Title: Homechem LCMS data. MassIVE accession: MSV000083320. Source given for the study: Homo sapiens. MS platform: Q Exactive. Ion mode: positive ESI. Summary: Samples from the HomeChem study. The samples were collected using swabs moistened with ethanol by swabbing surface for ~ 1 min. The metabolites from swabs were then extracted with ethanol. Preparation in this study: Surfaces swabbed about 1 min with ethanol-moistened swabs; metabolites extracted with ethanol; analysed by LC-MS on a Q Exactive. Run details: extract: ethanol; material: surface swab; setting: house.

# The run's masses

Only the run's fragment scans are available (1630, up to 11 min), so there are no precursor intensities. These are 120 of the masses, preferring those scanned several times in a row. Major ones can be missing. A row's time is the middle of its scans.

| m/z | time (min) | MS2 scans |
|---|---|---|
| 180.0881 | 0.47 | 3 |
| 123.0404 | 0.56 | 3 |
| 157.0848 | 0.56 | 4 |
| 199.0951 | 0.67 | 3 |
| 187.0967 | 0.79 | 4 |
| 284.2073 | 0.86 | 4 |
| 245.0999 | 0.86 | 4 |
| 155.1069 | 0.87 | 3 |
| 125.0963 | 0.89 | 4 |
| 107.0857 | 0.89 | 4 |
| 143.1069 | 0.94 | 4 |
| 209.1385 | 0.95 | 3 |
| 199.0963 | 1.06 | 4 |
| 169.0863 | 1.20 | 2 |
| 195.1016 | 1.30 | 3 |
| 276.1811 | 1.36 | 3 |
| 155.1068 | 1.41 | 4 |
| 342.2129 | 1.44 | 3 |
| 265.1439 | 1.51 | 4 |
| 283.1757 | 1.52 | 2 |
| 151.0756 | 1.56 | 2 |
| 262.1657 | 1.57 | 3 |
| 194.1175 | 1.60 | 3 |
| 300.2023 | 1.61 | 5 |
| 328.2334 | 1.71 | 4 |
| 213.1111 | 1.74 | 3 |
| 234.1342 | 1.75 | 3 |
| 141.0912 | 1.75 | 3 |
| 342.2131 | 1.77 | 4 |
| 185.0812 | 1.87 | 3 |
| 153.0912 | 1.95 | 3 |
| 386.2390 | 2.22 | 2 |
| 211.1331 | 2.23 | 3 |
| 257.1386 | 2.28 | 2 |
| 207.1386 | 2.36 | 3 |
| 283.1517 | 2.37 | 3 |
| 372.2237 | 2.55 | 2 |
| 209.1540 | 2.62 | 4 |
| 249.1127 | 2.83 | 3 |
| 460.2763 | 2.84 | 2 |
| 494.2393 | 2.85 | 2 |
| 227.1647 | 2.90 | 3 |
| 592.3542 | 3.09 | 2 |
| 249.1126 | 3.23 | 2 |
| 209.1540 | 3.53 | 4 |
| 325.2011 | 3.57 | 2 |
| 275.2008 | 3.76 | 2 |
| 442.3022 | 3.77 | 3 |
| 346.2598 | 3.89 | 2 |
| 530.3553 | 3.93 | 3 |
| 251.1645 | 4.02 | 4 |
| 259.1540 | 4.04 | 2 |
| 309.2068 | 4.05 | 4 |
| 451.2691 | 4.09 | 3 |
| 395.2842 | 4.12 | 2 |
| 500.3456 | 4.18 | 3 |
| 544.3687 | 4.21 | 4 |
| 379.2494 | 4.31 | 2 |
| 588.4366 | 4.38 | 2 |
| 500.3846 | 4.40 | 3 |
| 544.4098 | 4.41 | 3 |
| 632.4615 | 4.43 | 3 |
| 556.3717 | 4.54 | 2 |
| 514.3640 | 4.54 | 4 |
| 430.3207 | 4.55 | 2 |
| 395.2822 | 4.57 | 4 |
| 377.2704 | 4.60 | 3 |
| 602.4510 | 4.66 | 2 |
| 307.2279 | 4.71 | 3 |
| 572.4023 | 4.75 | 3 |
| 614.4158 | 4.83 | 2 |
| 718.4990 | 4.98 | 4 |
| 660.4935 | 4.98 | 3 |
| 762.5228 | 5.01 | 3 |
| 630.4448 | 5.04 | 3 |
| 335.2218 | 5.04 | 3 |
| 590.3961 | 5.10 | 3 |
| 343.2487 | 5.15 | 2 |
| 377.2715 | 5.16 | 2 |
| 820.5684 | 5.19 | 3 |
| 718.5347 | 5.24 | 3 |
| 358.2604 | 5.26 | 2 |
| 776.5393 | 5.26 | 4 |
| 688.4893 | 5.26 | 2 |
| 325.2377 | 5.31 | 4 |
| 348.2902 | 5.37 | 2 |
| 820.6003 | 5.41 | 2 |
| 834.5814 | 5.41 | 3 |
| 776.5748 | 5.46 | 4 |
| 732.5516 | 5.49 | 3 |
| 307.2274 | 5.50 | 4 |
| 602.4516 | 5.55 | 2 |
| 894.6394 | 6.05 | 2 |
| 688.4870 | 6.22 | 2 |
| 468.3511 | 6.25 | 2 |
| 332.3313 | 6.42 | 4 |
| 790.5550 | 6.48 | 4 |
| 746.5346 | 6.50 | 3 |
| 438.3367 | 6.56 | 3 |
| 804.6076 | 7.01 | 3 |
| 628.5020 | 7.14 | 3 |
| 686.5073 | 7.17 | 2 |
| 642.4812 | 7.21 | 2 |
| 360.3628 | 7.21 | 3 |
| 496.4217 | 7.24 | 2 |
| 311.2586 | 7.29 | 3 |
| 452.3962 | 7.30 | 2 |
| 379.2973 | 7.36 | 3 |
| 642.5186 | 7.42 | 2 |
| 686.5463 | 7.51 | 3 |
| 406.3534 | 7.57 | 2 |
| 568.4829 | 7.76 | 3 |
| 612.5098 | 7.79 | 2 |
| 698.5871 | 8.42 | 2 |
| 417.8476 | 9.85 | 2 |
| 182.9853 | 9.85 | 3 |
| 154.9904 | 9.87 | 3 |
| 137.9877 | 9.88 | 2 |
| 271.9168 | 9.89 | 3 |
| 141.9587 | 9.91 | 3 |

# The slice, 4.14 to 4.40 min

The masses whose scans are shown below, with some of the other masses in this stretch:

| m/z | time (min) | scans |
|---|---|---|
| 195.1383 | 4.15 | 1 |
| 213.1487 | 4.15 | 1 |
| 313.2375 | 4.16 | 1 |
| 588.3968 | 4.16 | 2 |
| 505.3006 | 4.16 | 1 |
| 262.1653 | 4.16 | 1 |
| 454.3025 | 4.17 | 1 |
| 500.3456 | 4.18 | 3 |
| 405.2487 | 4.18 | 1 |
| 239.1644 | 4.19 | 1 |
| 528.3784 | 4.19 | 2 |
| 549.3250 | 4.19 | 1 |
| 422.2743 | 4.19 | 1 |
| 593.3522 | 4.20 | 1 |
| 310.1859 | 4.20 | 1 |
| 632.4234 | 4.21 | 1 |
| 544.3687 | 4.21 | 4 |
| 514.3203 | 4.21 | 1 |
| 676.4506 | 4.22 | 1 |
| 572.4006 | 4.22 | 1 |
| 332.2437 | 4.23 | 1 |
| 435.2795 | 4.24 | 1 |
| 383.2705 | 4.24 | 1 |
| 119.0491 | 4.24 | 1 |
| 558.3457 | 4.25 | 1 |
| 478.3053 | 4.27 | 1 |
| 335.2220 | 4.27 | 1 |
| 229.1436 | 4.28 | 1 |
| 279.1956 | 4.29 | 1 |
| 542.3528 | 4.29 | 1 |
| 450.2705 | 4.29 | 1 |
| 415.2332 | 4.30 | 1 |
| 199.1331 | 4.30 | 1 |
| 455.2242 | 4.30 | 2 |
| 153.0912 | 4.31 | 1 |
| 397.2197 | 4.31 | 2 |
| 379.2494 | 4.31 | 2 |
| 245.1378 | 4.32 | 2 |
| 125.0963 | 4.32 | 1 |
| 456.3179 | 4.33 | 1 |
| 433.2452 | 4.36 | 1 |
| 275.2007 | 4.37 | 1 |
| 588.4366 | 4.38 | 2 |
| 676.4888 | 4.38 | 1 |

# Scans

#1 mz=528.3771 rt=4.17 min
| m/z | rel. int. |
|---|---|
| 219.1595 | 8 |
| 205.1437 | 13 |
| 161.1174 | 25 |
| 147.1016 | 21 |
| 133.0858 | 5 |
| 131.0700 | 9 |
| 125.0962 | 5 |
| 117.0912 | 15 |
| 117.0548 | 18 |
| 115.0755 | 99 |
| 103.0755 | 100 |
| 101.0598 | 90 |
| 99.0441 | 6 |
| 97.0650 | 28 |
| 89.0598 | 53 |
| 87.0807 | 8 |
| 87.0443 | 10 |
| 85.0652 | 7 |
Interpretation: By mass alone: 161.1174 C8H17O3+, 147.1016 C7H15O3+, 117.0912 C6H13O2+, 117.0548 C5H9O3+, 115.0755 C6H11O2+, 103.0755 C5H11O2+, 101.0598 C5H9O2+, 99.0441 C5H7O2+, 97.0650 C6H9O+, 89.0598 C4H9O2+, 87.0807 C5H11O+, 87.0443 C4H7O2+, 85.0652 C5H9O+. Commonly read as 89.0598 (polyethylene glycol unit), though other structures fit. No confident formula. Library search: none.

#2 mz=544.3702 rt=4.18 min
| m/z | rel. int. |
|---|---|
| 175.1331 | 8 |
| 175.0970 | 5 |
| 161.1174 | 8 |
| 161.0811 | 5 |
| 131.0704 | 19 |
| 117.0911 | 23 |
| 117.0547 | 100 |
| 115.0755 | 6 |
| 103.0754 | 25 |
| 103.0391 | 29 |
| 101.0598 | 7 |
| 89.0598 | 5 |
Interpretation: Ion C25H54NO11+, likely [M+NH4]+ of C25H50O11; structure open. Likely class: Carboxylic acids and derivatives.
Assigned peaks: 89.0598 = C4H9O2+; 101.0598 = C5H9O2+; 103.0391 = C4H7O3+; 103.0754 = C5H11O2+; 115.0755 = C6H11O2+; 117.0547 = C5H9O3+; 117.0911 = C6H13O2+; 131.0704 = C6H11O3+; 161.0811 = C7H13O4+; 161.1174 = C8H17O3+; 175.0970 = C8H15O4+; 175.1331 = C9H19O3+

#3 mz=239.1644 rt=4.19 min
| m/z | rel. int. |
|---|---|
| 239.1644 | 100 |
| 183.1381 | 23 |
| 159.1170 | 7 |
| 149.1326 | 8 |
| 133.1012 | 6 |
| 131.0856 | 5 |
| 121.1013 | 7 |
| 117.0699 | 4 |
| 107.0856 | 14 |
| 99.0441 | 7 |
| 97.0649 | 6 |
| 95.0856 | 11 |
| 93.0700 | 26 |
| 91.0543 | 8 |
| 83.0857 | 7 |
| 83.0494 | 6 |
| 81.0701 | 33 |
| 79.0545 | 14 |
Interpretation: Ion formula C14H23O3+; adduct and structure open.
Assigned peaks: 79.0545 = C6H7+ (C8H16O3 lost); 81.0701 = C6H9+ (C8H14O3 lost); 83.0494 = C5H7O+ (C9H16O2 lost); 83.0857 = C6H11+ (C8H12O3 lost); 91.0543 = C7H7+ (C7H16O3 lost); 93.0700 = C7H9+ (C7H14O3 lost); 95.0856 = C7H11+ (C7H12O3 lost); 97.0649 = C6H9O+ (C8H14O2 lost); 99.0441 = C5H7O2+ (C9H16O lost); 107.0856 = C8H11+ (C6H12O3 lost); 117.0699 = C9H9+; 121.1013 = C9H13+ (C5H10O3 lost); 131.0856 = C10H11+; 149.1326 = C11H17+ (C3H6O3 lost); 159.1170 = C12H15+; 183.1381 = C11H19O2+ (C3H4O lost); 239.1644 = precursor

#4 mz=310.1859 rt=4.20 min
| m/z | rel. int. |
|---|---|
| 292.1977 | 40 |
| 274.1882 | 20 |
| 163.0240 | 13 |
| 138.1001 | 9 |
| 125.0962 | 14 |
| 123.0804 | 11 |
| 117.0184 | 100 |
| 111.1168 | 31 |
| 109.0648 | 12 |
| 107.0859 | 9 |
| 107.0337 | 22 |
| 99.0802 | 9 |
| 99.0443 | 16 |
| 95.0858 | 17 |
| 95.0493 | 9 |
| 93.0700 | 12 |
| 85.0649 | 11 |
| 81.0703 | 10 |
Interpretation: By mass alone: 111.1168 C8H15+, 109.0648 C7H9O+, 107.0859 C8H11+, 107.0337 C3H7O4+, 99.0802 C6H11O+, 99.0443 C5H7O2+, 95.0858 C7H11+, 95.0493 C6H7O+, 93.0700 C7H9+, 85.0649 C5H9O+, 81.0703 C6H9+. No confident formula. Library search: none.

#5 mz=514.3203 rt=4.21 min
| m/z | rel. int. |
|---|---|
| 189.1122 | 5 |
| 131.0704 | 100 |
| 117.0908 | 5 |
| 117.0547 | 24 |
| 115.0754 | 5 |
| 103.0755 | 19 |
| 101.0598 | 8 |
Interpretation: Ion C23H48NO11+, likely [M+NH4]+ of C23H44O11; structure open.
Assigned peaks: 101.0598 = C5H9O2+; 103.0755 = C5H11O2+; 115.0754 = C6H11O2+; 117.0547 = C5H9O3+; 117.0908 = C6H13O2+; 131.0704 = C6H11O3+; 189.1122 = C9H17O4+

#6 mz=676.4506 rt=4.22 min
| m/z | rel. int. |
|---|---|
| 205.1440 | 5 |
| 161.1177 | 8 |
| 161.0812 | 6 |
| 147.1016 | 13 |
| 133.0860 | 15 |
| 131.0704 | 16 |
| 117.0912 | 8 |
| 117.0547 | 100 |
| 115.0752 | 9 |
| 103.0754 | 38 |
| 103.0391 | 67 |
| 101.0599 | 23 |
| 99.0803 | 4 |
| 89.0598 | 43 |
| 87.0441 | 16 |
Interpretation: By mass alone: 161.1177 C8H17O3+, 161.0812 C7H13O4+, 147.1016 C7H15O3+, 131.0704 C6H11O3+, 117.0912 C6H13O2+, 117.0547 C5H9O3+, 115.0752 C6H11O2+, 103.0754 C5H11O2+, 103.0391 C4H7O3+, 101.0599 C5H9O2+, 89.0598 C4H9O2+, 87.0441 C4H7O2+. Commonly read as 89.0598 (polyethylene glycol unit), though other structures fit. No confident formula. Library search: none.

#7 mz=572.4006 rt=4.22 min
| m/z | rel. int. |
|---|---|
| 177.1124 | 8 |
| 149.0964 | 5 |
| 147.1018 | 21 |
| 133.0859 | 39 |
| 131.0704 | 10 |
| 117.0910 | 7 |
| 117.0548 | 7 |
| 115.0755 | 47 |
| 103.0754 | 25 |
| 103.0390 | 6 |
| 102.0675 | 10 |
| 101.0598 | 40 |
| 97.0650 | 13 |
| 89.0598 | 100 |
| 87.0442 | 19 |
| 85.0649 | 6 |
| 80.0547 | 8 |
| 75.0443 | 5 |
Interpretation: Best ion formula, uncertain: C27H58NO11+. The call may need more than this one scan.
Assigned peaks: 75.0443 = C3H7O2+; 85.0649 = C5H9O+; 87.0442 = C4H7O2+; 89.0598 = C4H9O2+; 97.0650 = C6H9O+; 101.0598 = C5H9O2+; 103.0390 = C4H7O3+; 103.0754 = C5H11O2+; 115.0755 = C6H11O2+; 117.0548 = C5H9O3+; 117.0910 = C6H13O2+; 131.0704 = C6H11O3+; 147.1018 = C7H15O3+; 149.0964 = C10H13O+; 177.1124 = C8H17O4+
Ranked candidates for C27H54O11 [M+NH4]+: CC(O)COC(C)COC(C)COC(C)COC(C)COC(C)COC(C)COC(C)COC(C)C(=O)O (in silico): 6%; CC(O)COC(C)COC(C)COC(C)COC(C)COC(C)COC(C)COC(C)COCCC(=O)O: 3%; CC(O)COC(C)COC(C)COC(C)C(=O)OC(C)COC(C)COC(C)COC(C)COC(C)CO: 3%; none of these: 88%

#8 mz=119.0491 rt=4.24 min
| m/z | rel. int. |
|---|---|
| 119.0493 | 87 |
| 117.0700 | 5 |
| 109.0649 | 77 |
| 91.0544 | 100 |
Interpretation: Ion formula C8H7O+; adduct and structure open.
Assigned peaks: 91.0544 = C7H7+ (CO lost); 119.0493 = precursor

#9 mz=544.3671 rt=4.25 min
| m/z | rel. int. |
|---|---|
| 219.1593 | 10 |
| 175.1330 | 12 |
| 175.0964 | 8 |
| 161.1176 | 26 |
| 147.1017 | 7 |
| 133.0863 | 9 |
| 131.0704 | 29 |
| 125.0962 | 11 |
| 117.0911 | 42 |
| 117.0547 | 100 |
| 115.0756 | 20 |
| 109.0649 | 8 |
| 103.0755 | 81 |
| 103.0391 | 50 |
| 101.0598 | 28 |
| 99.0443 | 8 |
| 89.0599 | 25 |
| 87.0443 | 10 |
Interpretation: Ion C25H54NO11+, likely [M+NH4]+ of C25H50O11; structure open. Likely class: Carboxylic acids and derivatives.
Assigned peaks: 87.0443 = C4H7O2+; 89.0599 = C4H9O2+; 99.0443 = C5H7O2+; 101.0598 = C5H9O2+; 103.0391 = C4H7O3+; 103.0755 = C5H11O2+; 109.0649 = C7H9O+; 115.0756 = C6H11O2+; 117.0547 = C5H9O3+; 117.0911 = C6H13O2+; 125.0962 = C8H13O+; 131.0704 = C6H11O3+; 147.1017 = C7H15O3+; 161.1176 = C8H17O3+; 175.0964 = C8H15O4+; 175.1330 = C9H19O3+; 219.1593 = C11H23O4+

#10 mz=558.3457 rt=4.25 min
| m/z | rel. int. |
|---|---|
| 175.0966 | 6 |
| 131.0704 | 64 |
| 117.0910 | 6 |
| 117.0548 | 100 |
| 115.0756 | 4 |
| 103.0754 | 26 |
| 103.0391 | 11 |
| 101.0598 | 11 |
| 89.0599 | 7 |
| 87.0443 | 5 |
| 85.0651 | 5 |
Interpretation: By mass alone: 131.0704 C6H11O3+, 117.0910 C6H13O2+, 117.0548 C5H9O3+, 103.0754 C5H11O2+, 103.0391 C4H7O3+, 101.0598 C5H9O2+, 89.0599 C4H9O2+. Ranked ion formulas (unconfirmed): C32H48NO7+ 0.23; C29H52NO7S+ 0.09. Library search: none.

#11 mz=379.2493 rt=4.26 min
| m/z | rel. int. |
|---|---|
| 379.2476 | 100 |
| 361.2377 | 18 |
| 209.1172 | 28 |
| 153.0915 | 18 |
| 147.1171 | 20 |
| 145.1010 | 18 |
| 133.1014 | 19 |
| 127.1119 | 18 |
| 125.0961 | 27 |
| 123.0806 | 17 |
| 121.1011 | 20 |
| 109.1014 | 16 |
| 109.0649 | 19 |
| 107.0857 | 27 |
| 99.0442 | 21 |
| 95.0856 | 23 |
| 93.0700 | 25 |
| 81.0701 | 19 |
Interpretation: Ion C22H35O5+, likely [M+H]+ of C22H34O5; structure open.
Assigned peaks: 81.0701 = C6H9+; 93.0700 = C7H9+; 95.0856 = C7H11+; 99.0442 = C5H7O2+; 107.0857 = C8H11+; 109.0649 = C7H9O+; 109.1014 = C8H13+; 121.1011 = C9H13+; 123.0806 = C8H11O+; 125.0961 = C8H13O+; 127.1119 = C8H15O+; 145.1010 = C11H13+; 147.1171 = C11H15+; 153.0915 = C9H13O2+; 209.1172 = C12H17O3+ (C10H18O2 lost); 361.2377 = C22H33O4+ (H2O lost); 379.2476 = precursor

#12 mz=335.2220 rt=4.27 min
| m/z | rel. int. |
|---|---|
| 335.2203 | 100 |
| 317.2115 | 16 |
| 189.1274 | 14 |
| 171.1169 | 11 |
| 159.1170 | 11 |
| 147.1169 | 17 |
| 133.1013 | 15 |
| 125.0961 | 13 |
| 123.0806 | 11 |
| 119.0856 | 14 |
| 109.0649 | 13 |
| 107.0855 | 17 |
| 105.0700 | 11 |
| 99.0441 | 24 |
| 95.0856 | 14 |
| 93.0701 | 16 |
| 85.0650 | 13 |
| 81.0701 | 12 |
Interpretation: Ion formula C20H31O4+; adduct and structure open.
Assigned peaks: 81.0701 = C6H9+; 85.0650 = C5H9O+; 93.0701 = C7H9+; 95.0856 = C7H11+; 99.0441 = C5H7O2+; 105.0700 = C8H9+; 107.0855 = C8H11+; 109.0649 = C7H9O+; 119.0856 = C9H11+; 123.0806 = C8H11O+; 125.0961 = C8H13O+; 147.1169 = C11H15+ (C9H16O4 lost); 159.1170 = C12H15+ (C8H16O4 lost); 171.1169 = C13H15+ (C7H16O4 lost); 189.1274 = C13H17O+ (C7H14O3 lost); 317.2115 = C20H29O3+ (H2O lost); 335.2203 = precursor

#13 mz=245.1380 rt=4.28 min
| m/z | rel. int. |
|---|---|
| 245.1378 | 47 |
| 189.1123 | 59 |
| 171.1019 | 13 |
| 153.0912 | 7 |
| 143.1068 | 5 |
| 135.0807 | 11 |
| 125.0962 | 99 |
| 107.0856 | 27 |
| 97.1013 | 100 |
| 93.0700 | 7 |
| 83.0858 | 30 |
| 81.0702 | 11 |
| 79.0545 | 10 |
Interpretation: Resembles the [M+H]+ spectrum of Diethyl 2-methyl-3-oxosuccinate (CCOC(=O)C(=O)C(C)C(=O)OCC, m/z 203.0914); the precursor differs by +C3H6. Ion C12H21O5+, neutral C12H20O5. The scaffold is a hypothesis.
Assigned peaks: 79.0545 = C6H7+ (C6H14O5 lost); 81.0702 = C6H9+ (C6H12O5 lost); 83.0858 = C6H11+ (C6H10O5 lost); 93.0700 = C7H9+ (C5H12O5 lost); 97.1013 = C7H13+ (C5H8O5 lost); 107.0856 = C8H11+ (C4H10O5 lost); 125.0962 = C8H13O+ (C4H8O4 lost); 135.0807 = C9H11O+; 153.0912 = C9H13O2+ (C3H8O3 lost); 171.1019 = C9H15O3+ (C3H6O2 lost); 189.1123 = C9H17O4+ (C3H4O lost); 245.1378 = precursor

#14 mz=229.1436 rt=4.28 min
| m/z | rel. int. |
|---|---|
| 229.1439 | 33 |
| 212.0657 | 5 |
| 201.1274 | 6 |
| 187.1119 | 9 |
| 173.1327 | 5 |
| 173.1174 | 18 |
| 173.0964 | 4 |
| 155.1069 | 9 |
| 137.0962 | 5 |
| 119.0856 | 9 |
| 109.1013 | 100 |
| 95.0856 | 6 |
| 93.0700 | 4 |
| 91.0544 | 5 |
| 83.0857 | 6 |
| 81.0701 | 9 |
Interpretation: Ion C12H21O4+, likely [M+H]+ of C12H20O4; structure open.
Assigned peaks: 81.0701 = C6H9+ (C6H12O4 lost); 83.0857 = C6H11+ (C6H10O4 lost); 91.0544 = C7H7+; 93.0700 = C7H9+ (C5H12O4 lost); 95.0856 = C7H11+ (C5H10O4 lost); 109.1013 = C8H13+ (C4H8O4 lost); 119.0856 = C9H11+; 137.0962 = C9H13O+ (C3H8O3 lost); 155.1069 = C9H15O2+ (C3H6O2 lost); 173.1174 = C9H17O3+ (C3H4O lost); 229.1439 = precursor

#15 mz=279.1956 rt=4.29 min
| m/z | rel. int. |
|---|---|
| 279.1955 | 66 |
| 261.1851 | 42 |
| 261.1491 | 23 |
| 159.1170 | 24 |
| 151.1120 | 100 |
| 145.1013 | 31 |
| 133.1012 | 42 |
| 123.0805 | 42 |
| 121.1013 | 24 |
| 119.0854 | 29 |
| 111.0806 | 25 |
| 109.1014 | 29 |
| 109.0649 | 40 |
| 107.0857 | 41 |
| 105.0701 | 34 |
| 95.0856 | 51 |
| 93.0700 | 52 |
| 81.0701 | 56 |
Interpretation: Ion formula C17H27O3+; adduct and structure open.
Assigned peaks: 81.0701 = C6H9+ (C11H18O3 lost); 93.0700 = C7H9+ (C10H18O3 lost); 95.0856 = C7H11+ (C10H16O3 lost); 105.0701 = C8H9+ (C9H18O3 lost); 107.0857 = C8H11+ (C9H16O3 lost); 109.0649 = C7H9O+ (C10H18O2 lost); 109.1014 = C8H13+ (C9H14O3 lost); 111.0806 = C7H11O+ (C10H16O2 lost); 119.0854 = C9H11+ (C8H16O3 lost); 121.1013 = C9H13+ (C8H14O3 lost); 123.0805 = C8H11O+ (C9H16O2 lost); 145.1013 = C11H13+ (C6H14O3 lost); 151.1120 = C10H15O+ (C7H12O2 lost); 159.1170 = C12H15+ (C5H12O3 lost); 261.1851 = C17H25O2+ (H2O lost); 279.1955 = precursor

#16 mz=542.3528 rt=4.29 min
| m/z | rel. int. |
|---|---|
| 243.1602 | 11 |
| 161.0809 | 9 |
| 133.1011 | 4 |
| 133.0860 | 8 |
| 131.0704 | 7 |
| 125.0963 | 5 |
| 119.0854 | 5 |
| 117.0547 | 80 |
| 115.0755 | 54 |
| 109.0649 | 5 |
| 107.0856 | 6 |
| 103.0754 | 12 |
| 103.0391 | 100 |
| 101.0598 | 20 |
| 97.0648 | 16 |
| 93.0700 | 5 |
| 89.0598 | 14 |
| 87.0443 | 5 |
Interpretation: Ion C25H52NO11+, likely [M+NH4]+ of C25H48O11; structure open. A better scan would help confirm this.
Assigned peaks: 87.0443 = C4H7O2+; 89.0598 = C4H9O2+; 93.0700 = C7H9+; 97.0648 = C6H9O+; 101.0598 = C5H9O2+; 103.0391 = C4H7O3+; 103.0754 = C5H11O2+; 107.0856 = C8H11+; 109.0649 = C7H9O+; 115.0755 = C6H11O2+; 117.0547 = C5H9O3+; 119.0854 = C9H11+; 125.0963 = C8H13O+; 131.0704 = C6H11O3+; 161.0809 = C7H13O4+; 243.1602 = C13H23O4+
Ranked candidates for C25H48O11 [M+NH4]+: O=C(O)CCCCCCCCCC(=O)OCCOCCOCCOCCOCCOCCOCCO (in silico): 13%; none of these: 87%

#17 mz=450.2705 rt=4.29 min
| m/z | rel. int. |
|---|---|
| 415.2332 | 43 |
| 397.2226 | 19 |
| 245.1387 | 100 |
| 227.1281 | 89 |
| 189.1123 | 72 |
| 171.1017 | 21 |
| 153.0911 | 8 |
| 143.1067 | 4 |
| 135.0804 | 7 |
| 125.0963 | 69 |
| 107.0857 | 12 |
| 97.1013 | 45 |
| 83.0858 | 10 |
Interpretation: Best ion formula, uncertain: C21H40NO9+.
Assigned peaks: 83.0858 = C6H11+; 97.1013 = C7H13+; 107.0857 = C8H11+; 125.0963 = C8H13O+; 135.0804 = C9H11O+; 143.1067 = C8H15O2+; 153.0911 = C9H13O2+; 171.1017 = C9H15O3+; 189.1123 = C9H17O4+; 227.1281 = C12H19O4+; 245.1387 = C12H21O5+; 397.2226 = C21H33O7+ (2 H2O + NH3 lost); 415.2332 = C21H35O8+ (H2O + NH3 lost)

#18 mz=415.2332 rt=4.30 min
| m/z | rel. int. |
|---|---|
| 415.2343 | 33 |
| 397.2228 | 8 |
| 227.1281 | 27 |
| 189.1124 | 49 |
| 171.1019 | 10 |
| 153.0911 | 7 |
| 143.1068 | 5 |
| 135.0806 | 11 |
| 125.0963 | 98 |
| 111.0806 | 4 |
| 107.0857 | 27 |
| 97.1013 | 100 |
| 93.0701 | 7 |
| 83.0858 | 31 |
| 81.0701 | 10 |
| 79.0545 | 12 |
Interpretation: Ion formula C21H35O8+; adduct and structure open. Possibly formed in the source.
Assigned peaks: 79.0545 = C6H7+; 81.0701 = C6H9+; 83.0858 = C6H11+; 93.0701 = C7H9+; 97.1013 = C7H13+; 107.0857 = C8H11+; 111.0806 = C7H11O+; 125.0963 = C8H13O+; 135.0806 = C9H11O+; 143.1068 = C8H15O2+; 153.0911 = C9H13O2+; 171.1019 = C9H15O3+; 189.1124 = C9H17O4+; 227.1281 = C12H19O4+ (C9H16O4 lost); 397.2228 = C21H33O7+ (H2O lost); 415.2343 = precursor

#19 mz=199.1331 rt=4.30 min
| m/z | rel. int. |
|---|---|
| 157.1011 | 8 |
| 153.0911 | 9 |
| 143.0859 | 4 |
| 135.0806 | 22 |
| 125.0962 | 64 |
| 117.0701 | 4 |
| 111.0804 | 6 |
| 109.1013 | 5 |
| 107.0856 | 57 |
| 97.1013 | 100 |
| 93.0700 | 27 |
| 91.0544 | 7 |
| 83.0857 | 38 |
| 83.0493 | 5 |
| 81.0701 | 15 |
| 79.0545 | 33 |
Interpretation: Ion formula C11H19O3+; adduct and structure open.
Assigned peaks: 79.0545 = C6H7+ (C5H12O3 lost); 81.0701 = C6H9+ (C5H10O3 lost); 83.0493 = C5H7O+ (C6H12O2 lost); 83.0857 = C6H11+ (C5H8O3 lost); 91.0544 = C7H7+; 93.0700 = C7H9+ (C4H10O3 lost); 97.1013 = C7H13+ (C4H6O3 lost); 107.0856 = C8H11+ (C3H8O3 lost); 109.1013 = C8H13+ (C3H6O3 lost); 111.0804 = C7H11O+ (C4H8O2 lost); 117.0701 = C9H9+; 125.0962 = C8H13O+ (C3H6O2 lost); 135.0806 = C9H11O+; 153.0911 = C9H13O2+ (C2H6O lost)

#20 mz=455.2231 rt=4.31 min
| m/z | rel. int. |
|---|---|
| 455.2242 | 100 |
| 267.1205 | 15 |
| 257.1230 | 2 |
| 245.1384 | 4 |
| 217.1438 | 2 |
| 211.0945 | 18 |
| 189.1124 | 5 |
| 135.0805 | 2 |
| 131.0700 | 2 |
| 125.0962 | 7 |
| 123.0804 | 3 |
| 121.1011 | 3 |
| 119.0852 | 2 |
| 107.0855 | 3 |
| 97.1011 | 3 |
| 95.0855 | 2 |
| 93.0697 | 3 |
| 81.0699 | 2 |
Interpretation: By mass alone: 135.0805 C9H11O+, 125.0962 C8H13O+, 123.0804 C8H11O+, 121.1011 C9H13+, 119.0852 C9H11+, 107.0855 C8H11+, 97.1011 C7H13+, 95.0855 C7H11+, 93.0697 C7H9+, 81.0699 C6H9+. No confident formula. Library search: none.

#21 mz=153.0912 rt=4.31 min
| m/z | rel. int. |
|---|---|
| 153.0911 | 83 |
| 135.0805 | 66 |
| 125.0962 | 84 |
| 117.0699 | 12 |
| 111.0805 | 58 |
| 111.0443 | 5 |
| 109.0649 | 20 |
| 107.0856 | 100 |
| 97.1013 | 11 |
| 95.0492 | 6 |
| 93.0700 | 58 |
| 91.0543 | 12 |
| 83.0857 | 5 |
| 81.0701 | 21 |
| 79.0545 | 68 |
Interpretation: Ion formula C9H13O2+; adduct and structure open.
Assigned peaks: 79.0545 = C6H7+ (C3H6O2 lost); 81.0701 = C6H9+ (C3H4O2 lost); 83.0857 = C6H11+ (C3H2O2 lost); 91.0543 = C7H7+ (C2H6O2 lost); 93.0700 = C7H9+ (C2H4O2 lost); 95.0492 = C6H7O+ (C3H6O lost); 97.1013 = C7H13+ (C2O2 lost); 107.0856 = C8H11+ (CH2O2 lost); 109.0649 = C7H9O+ (C2H4O lost); 111.0443 = C6H7O2+ (C3H6 lost); 111.0805 = C7H11O+ (C2H2O lost); 117.0699 = C9H9+ (2 H2O lost); 125.0962 = C8H13O+ (CO lost); 135.0805 = C9H11O+ (H2O lost); 153.0911 = precursor

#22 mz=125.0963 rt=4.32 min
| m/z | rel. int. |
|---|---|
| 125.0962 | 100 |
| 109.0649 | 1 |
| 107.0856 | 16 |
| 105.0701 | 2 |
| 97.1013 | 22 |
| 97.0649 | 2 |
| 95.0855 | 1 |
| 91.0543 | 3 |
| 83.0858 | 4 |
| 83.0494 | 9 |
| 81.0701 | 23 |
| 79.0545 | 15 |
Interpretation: Ion formula C8H13O+; adduct and structure open.
Assigned peaks: 79.0545 = C6H7+ (C2H6O lost); 81.0701 = C6H9+ (C2H4O lost); 83.0494 = C5H7O+ (C3H6 lost); 83.0858 = C6H11+ (C2H2O lost); 91.0543 = C7H7+; 95.0855 = C7H11+ (CH2O lost); 97.0649 = C6H9O+ (C2H4 lost); 97.1013 = C7H13+ (CO lost); 107.0856 = C8H11+ (H2O lost); 109.0649 = C7H9O+ (CH4 lost); 125.0962 = precursor

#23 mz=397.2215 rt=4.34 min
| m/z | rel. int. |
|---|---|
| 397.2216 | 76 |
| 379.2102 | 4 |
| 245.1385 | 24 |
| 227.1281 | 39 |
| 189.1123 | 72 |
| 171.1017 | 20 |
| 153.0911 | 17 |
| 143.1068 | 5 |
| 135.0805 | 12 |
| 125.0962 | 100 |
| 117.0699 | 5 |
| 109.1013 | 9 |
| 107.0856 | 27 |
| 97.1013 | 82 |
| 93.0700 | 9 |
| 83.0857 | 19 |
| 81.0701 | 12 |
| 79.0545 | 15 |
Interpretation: Best ion formula, uncertain: C21H33O7+. Another ion of the same compound would help confirm this.
Assigned peaks: 79.0545 = C6H7+; 81.0701 = C6H9+; 83.0857 = C6H11+; 93.0700 = C7H9+; 97.1013 = C7H13+; 107.0856 = C8H11+; 109.1013 = C8H13+; 117.0699 = C9H9+; 125.0962 = C8H13O+; 135.0805 = C9H11O+; 143.1068 = C8H15O2+; 153.0911 = C9H13O2+; 171.1017 = C9H15O3+; 189.1123 = C9H17O4+; 227.1281 = C12H19O4+ (C9H14O3 lost); 245.1385 = C12H21O5+ (C9H12O2 lost); 397.2216 = precursor

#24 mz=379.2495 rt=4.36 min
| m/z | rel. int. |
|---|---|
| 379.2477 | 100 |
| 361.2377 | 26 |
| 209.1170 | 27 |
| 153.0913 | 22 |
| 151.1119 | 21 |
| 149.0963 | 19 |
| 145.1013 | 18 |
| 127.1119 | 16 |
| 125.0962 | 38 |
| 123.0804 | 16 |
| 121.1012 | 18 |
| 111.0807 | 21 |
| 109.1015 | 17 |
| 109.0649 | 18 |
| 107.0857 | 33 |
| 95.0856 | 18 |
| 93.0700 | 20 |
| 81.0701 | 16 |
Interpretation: Ion C22H35O5+, likely [M+H]+ of C22H34O5; structure open.
Assigned peaks: 81.0701 = C6H9+; 93.0700 = C7H9+; 95.0856 = C7H11+; 107.0857 = C8H11+; 109.0649 = C7H9O+; 109.1015 = C8H13+; 111.0807 = C7H11O+; 121.1012 = C9H13+; 123.0804 = C8H11O+; 125.0962 = C8H13O+; 127.1119 = C8H15O+; 145.1013 = C11H13+; 149.0963 = C10H13O+; 151.1119 = C10H15O+; 153.0913 = C9H13O2+; 209.1170 = C12H17O3+ (C10H18O2 lost); 361.2377 = C22H33O4+ (H2O lost); 379.2477 = precursor

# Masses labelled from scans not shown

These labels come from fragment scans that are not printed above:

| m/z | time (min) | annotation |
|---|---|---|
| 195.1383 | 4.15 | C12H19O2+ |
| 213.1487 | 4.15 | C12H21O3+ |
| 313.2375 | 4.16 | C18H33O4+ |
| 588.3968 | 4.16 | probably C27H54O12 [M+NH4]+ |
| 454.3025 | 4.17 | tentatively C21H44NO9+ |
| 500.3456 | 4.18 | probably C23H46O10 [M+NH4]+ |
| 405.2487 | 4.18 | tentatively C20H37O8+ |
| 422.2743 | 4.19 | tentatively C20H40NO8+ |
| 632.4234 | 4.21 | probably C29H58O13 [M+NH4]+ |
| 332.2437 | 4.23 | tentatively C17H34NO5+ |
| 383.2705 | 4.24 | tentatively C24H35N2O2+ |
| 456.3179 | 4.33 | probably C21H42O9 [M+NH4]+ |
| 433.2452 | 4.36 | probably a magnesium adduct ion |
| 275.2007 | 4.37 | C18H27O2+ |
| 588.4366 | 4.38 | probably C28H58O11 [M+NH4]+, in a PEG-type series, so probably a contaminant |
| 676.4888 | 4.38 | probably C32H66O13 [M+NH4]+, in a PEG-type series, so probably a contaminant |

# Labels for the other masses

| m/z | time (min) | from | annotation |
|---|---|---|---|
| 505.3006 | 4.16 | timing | probably [M+Na]+ of the molecule that gives 500.3456 (C23H46O10) |
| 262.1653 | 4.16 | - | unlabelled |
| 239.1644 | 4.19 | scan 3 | C14H23O3+ |
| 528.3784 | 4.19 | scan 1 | unlabelled |
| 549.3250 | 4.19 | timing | probably [M+Na]+ of the molecule that gives 544.3687 (C25H50O11) |
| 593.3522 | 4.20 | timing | probably [M+Na]+ of the molecule that gives 588.3968 (C27H54O12) |
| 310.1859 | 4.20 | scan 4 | unlabelled |
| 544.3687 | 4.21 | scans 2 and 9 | probably C25H50O11 [M+NH4]+ |
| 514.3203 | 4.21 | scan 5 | probably C23H44O11 [M+NH4]+ |
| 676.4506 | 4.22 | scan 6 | unlabelled |
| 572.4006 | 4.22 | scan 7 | tentatively C27H58NO11+ |
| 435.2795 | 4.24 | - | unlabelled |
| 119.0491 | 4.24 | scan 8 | C8H7O+ |
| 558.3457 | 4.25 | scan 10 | unlabelled |
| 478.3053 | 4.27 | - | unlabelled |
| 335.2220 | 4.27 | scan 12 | C20H31O4+ |
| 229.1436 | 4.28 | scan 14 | probably C12H20O4 [M+H]+ |
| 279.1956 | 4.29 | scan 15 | C17H27O3+ |
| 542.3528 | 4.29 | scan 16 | probably C25H48O11 [M+NH4]+ |
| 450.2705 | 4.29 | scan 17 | tentatively C21H40NO9+ |
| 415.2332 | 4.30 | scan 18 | C21H35O8+ |
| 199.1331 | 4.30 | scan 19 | C11H19O3+ |
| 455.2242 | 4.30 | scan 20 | unlabelled |
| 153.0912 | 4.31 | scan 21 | C9H13O2+ |
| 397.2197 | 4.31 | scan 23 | tentatively C21H33O7+ |
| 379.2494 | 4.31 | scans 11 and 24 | probably C22H34O5 [M+H]+ |
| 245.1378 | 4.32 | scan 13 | probably C12H20O5 [M+H]+ |
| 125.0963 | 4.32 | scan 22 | C8H13O+ |

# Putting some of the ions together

- At 4.16 min, 2 masses probably come from one molecule, C27H54O12: 588.3968 [M+NH4]+ and 593.3522 [M+Na]+.
- At 4.18 min, 2 masses probably come from one molecule, C23H46O10: 500.3456 [M+NH4]+ and 505.3006 [M+Na]+.
- At 4.21 min, 2 masses probably come from one molecule, C25H50O11: 544.3687 [M+NH4]+ and 549.3250 [M+Na]+.